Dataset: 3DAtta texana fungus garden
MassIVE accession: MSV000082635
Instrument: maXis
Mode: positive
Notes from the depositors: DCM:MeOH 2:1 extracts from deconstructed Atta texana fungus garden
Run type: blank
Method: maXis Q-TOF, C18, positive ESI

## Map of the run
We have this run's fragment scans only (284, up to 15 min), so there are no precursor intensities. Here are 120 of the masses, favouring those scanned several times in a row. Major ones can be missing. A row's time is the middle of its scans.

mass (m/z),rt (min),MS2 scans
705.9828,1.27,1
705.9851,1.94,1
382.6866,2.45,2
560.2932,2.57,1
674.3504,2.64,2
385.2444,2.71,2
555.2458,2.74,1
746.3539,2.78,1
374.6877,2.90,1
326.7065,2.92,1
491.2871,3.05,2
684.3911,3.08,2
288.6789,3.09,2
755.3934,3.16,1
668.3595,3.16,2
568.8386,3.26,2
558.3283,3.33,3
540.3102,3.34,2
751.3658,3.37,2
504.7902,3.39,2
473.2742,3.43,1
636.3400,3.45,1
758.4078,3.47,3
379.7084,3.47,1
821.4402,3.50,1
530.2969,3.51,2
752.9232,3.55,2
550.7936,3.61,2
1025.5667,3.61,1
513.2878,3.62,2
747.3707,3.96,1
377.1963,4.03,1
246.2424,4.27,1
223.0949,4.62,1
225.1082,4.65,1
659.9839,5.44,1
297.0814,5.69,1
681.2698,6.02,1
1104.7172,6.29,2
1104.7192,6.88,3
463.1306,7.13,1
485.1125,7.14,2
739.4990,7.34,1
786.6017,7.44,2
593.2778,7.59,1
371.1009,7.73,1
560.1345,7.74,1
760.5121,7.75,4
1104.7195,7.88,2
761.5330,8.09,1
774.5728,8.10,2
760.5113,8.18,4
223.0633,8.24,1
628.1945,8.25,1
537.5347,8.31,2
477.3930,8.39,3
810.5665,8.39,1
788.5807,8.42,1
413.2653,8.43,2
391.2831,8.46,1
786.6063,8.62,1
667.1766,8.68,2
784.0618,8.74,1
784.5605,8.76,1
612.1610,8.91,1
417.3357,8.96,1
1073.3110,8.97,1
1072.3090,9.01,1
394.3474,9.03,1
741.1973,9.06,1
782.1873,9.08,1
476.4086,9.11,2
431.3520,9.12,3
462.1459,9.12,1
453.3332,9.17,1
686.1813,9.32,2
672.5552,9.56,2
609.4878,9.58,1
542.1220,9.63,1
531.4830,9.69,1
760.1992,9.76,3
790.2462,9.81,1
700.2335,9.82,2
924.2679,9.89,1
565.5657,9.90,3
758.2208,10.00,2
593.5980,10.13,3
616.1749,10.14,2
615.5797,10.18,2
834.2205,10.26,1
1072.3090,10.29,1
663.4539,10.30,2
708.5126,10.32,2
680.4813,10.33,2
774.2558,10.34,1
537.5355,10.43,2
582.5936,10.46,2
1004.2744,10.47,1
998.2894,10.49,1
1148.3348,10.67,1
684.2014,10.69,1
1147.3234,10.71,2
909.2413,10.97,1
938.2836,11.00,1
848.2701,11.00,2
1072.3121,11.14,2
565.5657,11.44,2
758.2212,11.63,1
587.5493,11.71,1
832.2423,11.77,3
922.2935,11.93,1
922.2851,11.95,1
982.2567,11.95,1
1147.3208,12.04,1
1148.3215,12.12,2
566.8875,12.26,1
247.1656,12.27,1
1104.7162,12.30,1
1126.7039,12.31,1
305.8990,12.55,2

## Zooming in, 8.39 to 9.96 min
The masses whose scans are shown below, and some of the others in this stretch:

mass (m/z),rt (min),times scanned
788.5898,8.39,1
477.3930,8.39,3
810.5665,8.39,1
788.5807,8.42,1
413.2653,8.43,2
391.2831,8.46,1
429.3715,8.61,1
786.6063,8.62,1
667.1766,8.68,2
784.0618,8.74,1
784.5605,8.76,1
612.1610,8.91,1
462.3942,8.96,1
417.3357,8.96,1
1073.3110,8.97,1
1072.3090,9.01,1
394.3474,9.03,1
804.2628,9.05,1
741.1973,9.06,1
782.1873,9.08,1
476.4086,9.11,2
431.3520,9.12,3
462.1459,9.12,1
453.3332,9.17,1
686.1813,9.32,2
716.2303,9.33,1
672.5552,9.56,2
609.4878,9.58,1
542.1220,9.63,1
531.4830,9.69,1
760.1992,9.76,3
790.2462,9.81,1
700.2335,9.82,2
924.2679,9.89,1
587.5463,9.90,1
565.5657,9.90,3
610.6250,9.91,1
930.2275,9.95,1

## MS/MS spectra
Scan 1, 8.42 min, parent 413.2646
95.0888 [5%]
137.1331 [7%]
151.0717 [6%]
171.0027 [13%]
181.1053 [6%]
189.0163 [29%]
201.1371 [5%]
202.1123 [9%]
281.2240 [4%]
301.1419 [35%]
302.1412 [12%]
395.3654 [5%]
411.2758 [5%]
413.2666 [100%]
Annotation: Tentatively Diisooctyl phthalate, CC(C)CCCCCOC(=O)c1ccccc1C(=O)OCCCCCC(C)C or a related isomer (C24H38O4, [M+Na]+). Estimated probability 0.52. Likely class: Benzene and substituted derivatives.
Fragment ions: 137.1331 = C10H17+ | 151.0717 = C7H12NaO2+ | 189.0163 = C8H6NaO4+ | 301.1419 = C16H22NaO4+ | 413.2666 = precursor
Candidates for C24H38O4 [M+Na]+, with the chance of each: Diisooctyl phthalate, CC(C)CCCCCOC(=O)c1ccccc1C(=O)OCCCCCC(C)C 0.24 | Dioctyl Phthalate, CCCCCCCCOC(=O)c1ccccc1C(=O)OCCCCCCCC 0.21 | CCCCCCC(C)OC(=O)c1ccccc1C(=O)OC(C)CCCCCC 0.07 | 2-hexadecoxycarbonylbenzoic acid, CCCCCCCCCCCCCCCCOC(=O)c1ccccc1C(=O)O 0.03 | not listed 0.45

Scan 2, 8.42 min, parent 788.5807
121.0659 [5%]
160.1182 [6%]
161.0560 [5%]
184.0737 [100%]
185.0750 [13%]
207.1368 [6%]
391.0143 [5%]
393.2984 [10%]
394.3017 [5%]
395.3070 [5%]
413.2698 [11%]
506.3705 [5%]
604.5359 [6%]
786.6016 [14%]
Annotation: Ion C43H83NO9P+, likely [M+H]+ of C43H82NO9P; structure open. Estimated probability 0.74. Likely class: Glycerophospholipids.
Fragment ions: 184.0737 = C5H15NO4P+ | 207.1368 = C13H19O2+ | 393.2984 = C24H41O4+ | 413.2698 = C26H37O4+

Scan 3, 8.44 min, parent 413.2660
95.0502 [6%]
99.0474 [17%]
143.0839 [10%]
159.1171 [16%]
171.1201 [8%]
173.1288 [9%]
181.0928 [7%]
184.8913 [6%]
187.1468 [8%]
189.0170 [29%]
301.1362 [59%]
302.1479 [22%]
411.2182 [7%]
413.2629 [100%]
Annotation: The ion is C24H38NaO4+.

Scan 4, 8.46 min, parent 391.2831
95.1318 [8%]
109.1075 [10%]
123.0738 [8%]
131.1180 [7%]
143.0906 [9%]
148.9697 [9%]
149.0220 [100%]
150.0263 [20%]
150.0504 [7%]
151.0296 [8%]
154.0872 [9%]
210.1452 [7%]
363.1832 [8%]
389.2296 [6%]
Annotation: Appears at about the same time as scan 1, and the two masses fit one molecule, C24H38O4, as [M+Na]+ there and [M+H]+ here. The ion is then C24H39O4+.

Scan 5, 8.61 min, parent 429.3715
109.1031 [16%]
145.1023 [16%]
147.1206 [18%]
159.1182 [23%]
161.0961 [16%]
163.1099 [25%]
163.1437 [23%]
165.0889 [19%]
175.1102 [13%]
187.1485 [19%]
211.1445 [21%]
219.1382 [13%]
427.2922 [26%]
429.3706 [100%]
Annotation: Best ion formula, uncertain: C29H49O2+. This scan alone may not settle the call.

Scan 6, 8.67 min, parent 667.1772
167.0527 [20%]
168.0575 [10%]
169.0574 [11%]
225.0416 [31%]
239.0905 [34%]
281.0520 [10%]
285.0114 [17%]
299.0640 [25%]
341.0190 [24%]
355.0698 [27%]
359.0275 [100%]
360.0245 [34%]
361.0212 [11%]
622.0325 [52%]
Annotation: Reads as siloxane background ion. Estimated probability 0.95.

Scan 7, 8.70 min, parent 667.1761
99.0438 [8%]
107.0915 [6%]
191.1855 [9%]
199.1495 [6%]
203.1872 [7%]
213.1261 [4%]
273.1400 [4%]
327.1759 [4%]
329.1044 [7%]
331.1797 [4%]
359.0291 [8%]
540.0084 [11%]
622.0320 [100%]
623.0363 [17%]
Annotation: Reads as siloxane background ion. This scan alone may not settle the call. Estimated probability 0.93.

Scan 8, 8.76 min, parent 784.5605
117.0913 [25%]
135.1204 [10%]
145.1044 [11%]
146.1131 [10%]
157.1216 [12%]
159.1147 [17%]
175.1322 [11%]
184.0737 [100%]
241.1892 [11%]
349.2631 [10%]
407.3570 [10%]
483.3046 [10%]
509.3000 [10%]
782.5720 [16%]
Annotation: Fragments with one fitting formula: 117.0913 C6H13O2+. Formula: undetermined. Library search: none.

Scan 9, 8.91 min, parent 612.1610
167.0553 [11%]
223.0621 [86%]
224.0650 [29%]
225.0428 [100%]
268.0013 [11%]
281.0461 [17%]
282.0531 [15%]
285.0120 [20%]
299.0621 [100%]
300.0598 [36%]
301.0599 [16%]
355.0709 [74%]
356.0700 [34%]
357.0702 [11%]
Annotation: Reads as siloxane background ion. Estimated probability 0.95.

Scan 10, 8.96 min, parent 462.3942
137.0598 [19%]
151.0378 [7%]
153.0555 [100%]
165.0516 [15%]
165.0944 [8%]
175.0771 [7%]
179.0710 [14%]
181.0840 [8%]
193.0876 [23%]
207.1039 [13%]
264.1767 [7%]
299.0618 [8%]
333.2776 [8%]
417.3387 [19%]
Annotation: Best ion formula, uncertain: C29H52NO3+. This scan alone may not settle the call.

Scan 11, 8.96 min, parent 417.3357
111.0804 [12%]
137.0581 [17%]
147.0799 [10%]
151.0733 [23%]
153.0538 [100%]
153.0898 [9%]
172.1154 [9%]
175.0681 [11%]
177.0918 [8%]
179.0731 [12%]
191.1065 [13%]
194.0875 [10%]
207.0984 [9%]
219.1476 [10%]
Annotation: The ion is C27H45O3+. Estimated probability 0.92.
Fragment ions: 111.0804 = C7H11O+ | 147.0799 = C10H11O+ | 153.0538 = C8H9O3+ | 153.0898 = C9H13O2+ | 177.0918 = C11H13O2+ | 191.1065 = C12H15O2+

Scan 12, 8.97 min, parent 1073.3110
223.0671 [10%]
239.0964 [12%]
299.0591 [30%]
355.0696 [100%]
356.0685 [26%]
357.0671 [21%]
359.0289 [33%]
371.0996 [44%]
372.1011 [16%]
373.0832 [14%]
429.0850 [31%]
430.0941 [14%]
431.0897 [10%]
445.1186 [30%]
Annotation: Reads as siloxane background ion. Estimated probability 0.95.

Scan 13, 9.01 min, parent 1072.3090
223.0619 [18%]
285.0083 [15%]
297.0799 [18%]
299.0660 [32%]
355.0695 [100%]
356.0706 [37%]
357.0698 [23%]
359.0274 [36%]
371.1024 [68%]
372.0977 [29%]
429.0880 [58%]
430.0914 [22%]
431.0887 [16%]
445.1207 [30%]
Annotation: Reads as siloxane background ion. Estimated probability 0.95.

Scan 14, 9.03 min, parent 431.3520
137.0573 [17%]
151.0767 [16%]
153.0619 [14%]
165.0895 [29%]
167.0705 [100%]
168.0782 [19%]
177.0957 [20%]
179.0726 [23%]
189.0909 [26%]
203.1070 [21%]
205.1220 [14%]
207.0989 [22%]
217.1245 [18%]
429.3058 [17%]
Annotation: Best ion formula, uncertain: C28H47O3+.

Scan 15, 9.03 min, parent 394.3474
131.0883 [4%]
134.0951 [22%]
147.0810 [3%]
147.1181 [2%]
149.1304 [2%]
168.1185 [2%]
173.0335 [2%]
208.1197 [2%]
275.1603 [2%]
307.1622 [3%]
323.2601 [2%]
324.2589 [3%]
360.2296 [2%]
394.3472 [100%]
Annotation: Best ion formula, uncertain: C28H44N+.

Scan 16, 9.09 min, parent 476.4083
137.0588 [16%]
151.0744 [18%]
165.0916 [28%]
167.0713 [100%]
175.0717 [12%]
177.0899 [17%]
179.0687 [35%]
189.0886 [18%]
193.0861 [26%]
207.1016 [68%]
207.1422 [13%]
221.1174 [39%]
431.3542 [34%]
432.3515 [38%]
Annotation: Best ion formula, uncertain: C30H54NO3+.

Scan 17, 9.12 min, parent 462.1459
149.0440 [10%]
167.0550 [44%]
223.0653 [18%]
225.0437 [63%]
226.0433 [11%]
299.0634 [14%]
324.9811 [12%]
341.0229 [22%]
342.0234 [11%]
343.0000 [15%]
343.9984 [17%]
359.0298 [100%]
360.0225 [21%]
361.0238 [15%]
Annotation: Reads as siloxane background ion. Estimated probability 0.95.

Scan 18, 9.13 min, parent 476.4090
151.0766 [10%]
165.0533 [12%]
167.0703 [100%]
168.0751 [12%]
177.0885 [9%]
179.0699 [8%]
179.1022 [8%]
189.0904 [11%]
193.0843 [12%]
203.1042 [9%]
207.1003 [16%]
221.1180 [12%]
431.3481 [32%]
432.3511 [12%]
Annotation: Best ion formula, uncertain: C30H54NO3+. This scan alone may not settle the call. Estimated probability 0.80.
Fragment ions: 167.0703 = C9H11O3+ | 179.0699 = C10H11O3+ | 189.0904 = C12H13O2+ | 207.1003 = C12H15O3+ | 221.1180 = C13H17O3+

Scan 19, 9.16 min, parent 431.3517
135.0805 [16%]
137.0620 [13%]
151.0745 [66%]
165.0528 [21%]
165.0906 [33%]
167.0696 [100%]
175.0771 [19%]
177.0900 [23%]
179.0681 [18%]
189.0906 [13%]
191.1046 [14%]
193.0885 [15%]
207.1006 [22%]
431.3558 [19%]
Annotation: Best ion formula, uncertain: C28H47O3+. Estimated probability 0.72.
Fragment ions: 135.0805 = C9H11O+ | 151.0745 = C9H11O2+ | 165.0906 = C10H13O2+ | 167.0696 = C9H11O3+ | 177.0900 = C11H13O2+ | 189.0906 = C12H13O2+ | 207.1006 = C12H15O3+ | 431.3558 = precursor
Candidates for C28H46O3 [M+H]+, with the chance of each: CC1=C(C)C2=C(CCC(C)(CCCC(C)CCCC(C)CCCC(C)C)O2)C(=O)C1=O 0.11 | CC(=CCC1=C(O)C(C)=C(C)C(=O)C1=O)CCCC(C)CCCC(C)CCCC(C)C 0.06 | Cc1c(O)cc2c(c1C)OC(C)(CCCC(C)CCCC(C)CCCC(C)C)CC2=O 0.05 | Cc1c(O)cc2c(c1C=O)OC(C)(CCCC(C)CCCC(C)CCCC(C)C)CC2 0.03 | not listed 0.75

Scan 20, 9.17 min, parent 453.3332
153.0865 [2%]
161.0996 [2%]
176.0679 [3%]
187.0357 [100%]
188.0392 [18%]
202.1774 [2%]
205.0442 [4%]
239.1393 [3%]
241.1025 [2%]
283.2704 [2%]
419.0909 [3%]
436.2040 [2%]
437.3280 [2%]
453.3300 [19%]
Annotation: Best ion formula, uncertain: C28H46NaO3+. Another ion of the same compound would help confirm this. Estimated probability 0.70.
Fragment ions: 187.0357 = C9H8NaO3+ | 453.3300 = precursor

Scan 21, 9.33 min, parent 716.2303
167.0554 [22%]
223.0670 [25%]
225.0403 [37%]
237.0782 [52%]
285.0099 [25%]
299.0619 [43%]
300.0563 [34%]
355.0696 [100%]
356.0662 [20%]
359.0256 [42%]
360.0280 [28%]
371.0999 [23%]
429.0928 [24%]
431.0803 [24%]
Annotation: Reads as siloxane background ion. Estimated probability 0.95.

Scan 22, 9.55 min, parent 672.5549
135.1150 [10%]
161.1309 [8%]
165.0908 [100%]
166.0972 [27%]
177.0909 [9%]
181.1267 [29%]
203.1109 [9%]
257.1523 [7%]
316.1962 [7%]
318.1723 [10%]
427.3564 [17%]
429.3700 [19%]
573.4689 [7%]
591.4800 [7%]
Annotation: Best ion formula, uncertain: C42H74NO5+. Estimated probability 0.81.
Fragment ions: 165.0908 = C10H13O2+ | 177.0909 = C11H13O2+ | 257.1523 = C17H21O2+ | 427.3564 = C29H47O2+ | 429.3700 = C29H49O2+ | 573.4689 = C40H61O2+ | 591.4800 = C40H63O3+

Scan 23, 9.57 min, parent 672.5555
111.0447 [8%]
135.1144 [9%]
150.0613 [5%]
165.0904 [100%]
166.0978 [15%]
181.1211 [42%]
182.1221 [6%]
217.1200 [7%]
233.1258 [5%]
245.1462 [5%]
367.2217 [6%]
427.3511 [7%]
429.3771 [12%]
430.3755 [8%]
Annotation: Best ion formula, uncertain: C42H74NO5+. This scan alone may not settle the call. Estimated probability 0.82.
Fragment ions: 111.0447 = C6H7O2+ | 165.0904 = C10H13O2+ | 166.0978 = C10H14O2+• | 181.1211 = C11H17O2+

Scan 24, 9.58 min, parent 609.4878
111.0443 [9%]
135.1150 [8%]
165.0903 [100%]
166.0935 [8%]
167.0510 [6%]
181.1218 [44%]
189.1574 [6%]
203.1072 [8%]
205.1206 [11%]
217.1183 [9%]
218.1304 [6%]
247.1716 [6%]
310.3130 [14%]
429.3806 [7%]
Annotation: Best ion formula, uncertain: C40H65O4+. Estimated probability 0.80.
Fragment ions: 111.0443 = C6H7O2+ | 165.0903 = C10H13O2+ | 181.1218 = C11H17O2+ | 203.1072 = C13H15O2+

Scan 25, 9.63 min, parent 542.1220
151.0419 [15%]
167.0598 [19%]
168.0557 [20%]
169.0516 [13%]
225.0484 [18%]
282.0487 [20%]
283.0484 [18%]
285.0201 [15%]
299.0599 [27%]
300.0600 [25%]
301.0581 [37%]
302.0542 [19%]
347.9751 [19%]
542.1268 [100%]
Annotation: Formula: undetermined. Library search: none.

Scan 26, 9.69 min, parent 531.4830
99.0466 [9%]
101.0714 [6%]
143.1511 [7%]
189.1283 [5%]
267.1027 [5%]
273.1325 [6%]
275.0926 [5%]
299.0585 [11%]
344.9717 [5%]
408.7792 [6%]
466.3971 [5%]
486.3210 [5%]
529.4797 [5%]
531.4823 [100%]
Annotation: Best ion formula, uncertain: C32H64N2NaO2+. Another ion of the same compound would help confirm this.

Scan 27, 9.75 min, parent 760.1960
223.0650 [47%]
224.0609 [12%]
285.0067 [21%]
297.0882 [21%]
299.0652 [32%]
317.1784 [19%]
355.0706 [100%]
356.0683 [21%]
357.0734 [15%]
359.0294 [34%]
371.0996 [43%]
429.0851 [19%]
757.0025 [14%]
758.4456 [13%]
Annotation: Reads as siloxane background ion. This scan alone may not settle the call. Estimated probability 0.93.

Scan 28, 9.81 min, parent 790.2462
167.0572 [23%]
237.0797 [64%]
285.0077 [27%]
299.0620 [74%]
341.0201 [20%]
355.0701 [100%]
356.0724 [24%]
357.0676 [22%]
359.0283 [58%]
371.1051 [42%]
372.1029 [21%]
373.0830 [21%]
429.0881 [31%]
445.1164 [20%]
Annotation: Reads as siloxane background ion. Estimated probability 0.95.

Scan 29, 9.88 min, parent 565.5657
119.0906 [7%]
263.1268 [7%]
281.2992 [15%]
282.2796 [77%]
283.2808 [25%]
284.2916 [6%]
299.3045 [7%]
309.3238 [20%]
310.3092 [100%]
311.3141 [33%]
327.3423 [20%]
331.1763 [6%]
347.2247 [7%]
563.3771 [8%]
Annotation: Best ion formula, uncertain: C36H73N2O2+. This spectrum alone may not be enough to confirm it. Estimated probability 0.80.
Fragment ions: 282.2796 = C18H36NO+ | 299.3045 = C18H39N2O+ | 310.3092 = C20H40NO+
Candidates for C36H72N2O2 [M+H]+, with the chance of each: N-[2-(hexadecanoylamino)ethyl]octadecanamide, CCCCCCCCCCCCCCCCCC(=O)NCCNC(=O)CCCCCCCCCCCCCCC 0.11 | CCCCCCCCCCCCCCCC(=O)NCCN(CC)C(=O)CCCCCCCCCCCCCCC (in silico) 0.05 | not listed 0.84

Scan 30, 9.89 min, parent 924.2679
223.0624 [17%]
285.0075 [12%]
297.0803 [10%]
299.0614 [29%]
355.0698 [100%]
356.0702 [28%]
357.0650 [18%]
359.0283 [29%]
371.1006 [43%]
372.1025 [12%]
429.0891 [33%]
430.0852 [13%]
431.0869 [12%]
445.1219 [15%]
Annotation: Reads as siloxane background ion. Estimated probability 0.95.

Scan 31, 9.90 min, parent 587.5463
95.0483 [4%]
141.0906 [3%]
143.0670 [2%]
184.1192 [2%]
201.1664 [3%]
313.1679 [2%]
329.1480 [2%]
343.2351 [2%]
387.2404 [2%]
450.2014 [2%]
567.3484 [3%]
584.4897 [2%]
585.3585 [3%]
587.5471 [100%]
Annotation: The ion is C36H72N2NaO2+. Another ion of the same compound would help confirm this.

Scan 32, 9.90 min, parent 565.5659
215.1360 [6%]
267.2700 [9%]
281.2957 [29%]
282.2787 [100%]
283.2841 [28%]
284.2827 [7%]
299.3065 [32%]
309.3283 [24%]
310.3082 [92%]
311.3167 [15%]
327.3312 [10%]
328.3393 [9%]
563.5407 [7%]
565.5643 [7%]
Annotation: Tentatively N-[2-(hexadecanoylamino)ethyl]octadecanamide, CCCCCCCCCCCCCCCCCC(=O)NCCNC(=O)CCCCCCCCCCCCCCC or a related isomer (C36H72N2O2, [M+H]+). Estimated probability 0.52.
Fragment ions: 281.2957 = C18H37N2+ | 282.2787 = C18H36NO+ | 299.3065 = C18H39N2O+ | 310.3082 = C20H40NO+ | 565.5643 = precursor
Candidates for C36H72N2O2 [M+H]+, with the chance of each: N-[2-(hexadecanoylamino)ethyl]octadecanamide, CCCCCCCCCCCCCCCCCC(=O)NCCNC(=O)CCCCCCCCCCCCCCC 0.42 | not listed 0.58

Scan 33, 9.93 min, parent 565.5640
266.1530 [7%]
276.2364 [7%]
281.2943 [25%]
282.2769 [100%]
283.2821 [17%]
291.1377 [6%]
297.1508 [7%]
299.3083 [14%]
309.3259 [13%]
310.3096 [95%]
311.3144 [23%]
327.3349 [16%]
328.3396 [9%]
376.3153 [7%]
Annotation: The ion is C36H73N2O2+. This scan alone may not settle the call.

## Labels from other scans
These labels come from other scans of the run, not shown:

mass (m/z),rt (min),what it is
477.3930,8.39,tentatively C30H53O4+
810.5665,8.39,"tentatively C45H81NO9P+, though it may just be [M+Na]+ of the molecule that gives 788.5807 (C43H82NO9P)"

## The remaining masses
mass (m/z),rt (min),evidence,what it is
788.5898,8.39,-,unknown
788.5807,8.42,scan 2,probably C43H82NO9P [M+H]+
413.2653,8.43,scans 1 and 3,"tentatively Diisooctyl phthalate or an isomer, C24H38O4 [M+Na]+, usually a lab contaminant"
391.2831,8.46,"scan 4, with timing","probably [M+H]+ of the molecule that gives 413.2653 (tentatively Diisooctyl phthalate or an isomer), usually a lab contaminant"
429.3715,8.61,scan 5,tentatively C29H49O2+
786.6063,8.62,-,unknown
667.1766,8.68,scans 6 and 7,probably a siloxane background ion
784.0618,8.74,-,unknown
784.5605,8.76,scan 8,unknown
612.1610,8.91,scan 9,probably a siloxane background ion
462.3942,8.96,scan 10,tentatively C29H52NO3+
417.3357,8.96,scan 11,C27H45O3+
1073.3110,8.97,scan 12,probably a siloxane background ion
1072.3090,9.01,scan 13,probably a siloxane background ion
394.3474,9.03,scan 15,tentatively C28H44N+
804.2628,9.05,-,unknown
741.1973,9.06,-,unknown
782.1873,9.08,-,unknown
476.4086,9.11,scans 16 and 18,tentatively C30H54NO3+
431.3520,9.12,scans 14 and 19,tentatively C28H47O3+
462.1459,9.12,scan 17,probably a siloxane background ion
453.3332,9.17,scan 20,tentatively C28H46NaO3+
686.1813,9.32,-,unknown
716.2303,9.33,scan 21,probably a siloxane background ion
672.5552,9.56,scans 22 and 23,tentatively C42H74NO5+
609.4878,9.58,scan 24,tentatively C40H65O4+
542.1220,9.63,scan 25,unknown
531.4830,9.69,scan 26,tentatively C32H64N2NaO2+
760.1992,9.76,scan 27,probably a siloxane background ion
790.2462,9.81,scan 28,probably a siloxane background ion
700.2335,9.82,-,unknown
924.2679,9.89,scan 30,probably a siloxane background ion
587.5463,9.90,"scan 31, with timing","probably [M+Na]+ of the molecule that gives 565.5657 (tentatively N-[2-(hexadecanoylamino)ethyl]octadecanamide or an isomer), usually a lab contaminant"
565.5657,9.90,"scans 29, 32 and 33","tentatively N-[2-(hexadecanoylamino)ethyl]octadecanamide or an isomer, C36H72N2O2 [M+H]+, usually a lab contaminant"
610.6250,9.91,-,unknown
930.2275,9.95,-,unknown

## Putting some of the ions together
- At 8.43 min, 2 masses probably come from one molecule, tentatively Diisooctyl phthalate or an isomer (C24H38O4), usually a lab contaminant: 413.2653 [M+Na]+ and 391.2831 [M+H]+.
- At 9.90 min, 2 masses probably come from one molecule, tentatively N-[2-(hexadecanoylamino)ethyl]octadecanamide or an isomer (C36H72N2O2), usually a lab contaminant: 565.5657 [M+H]+ and 587.5463 [M+Na]+.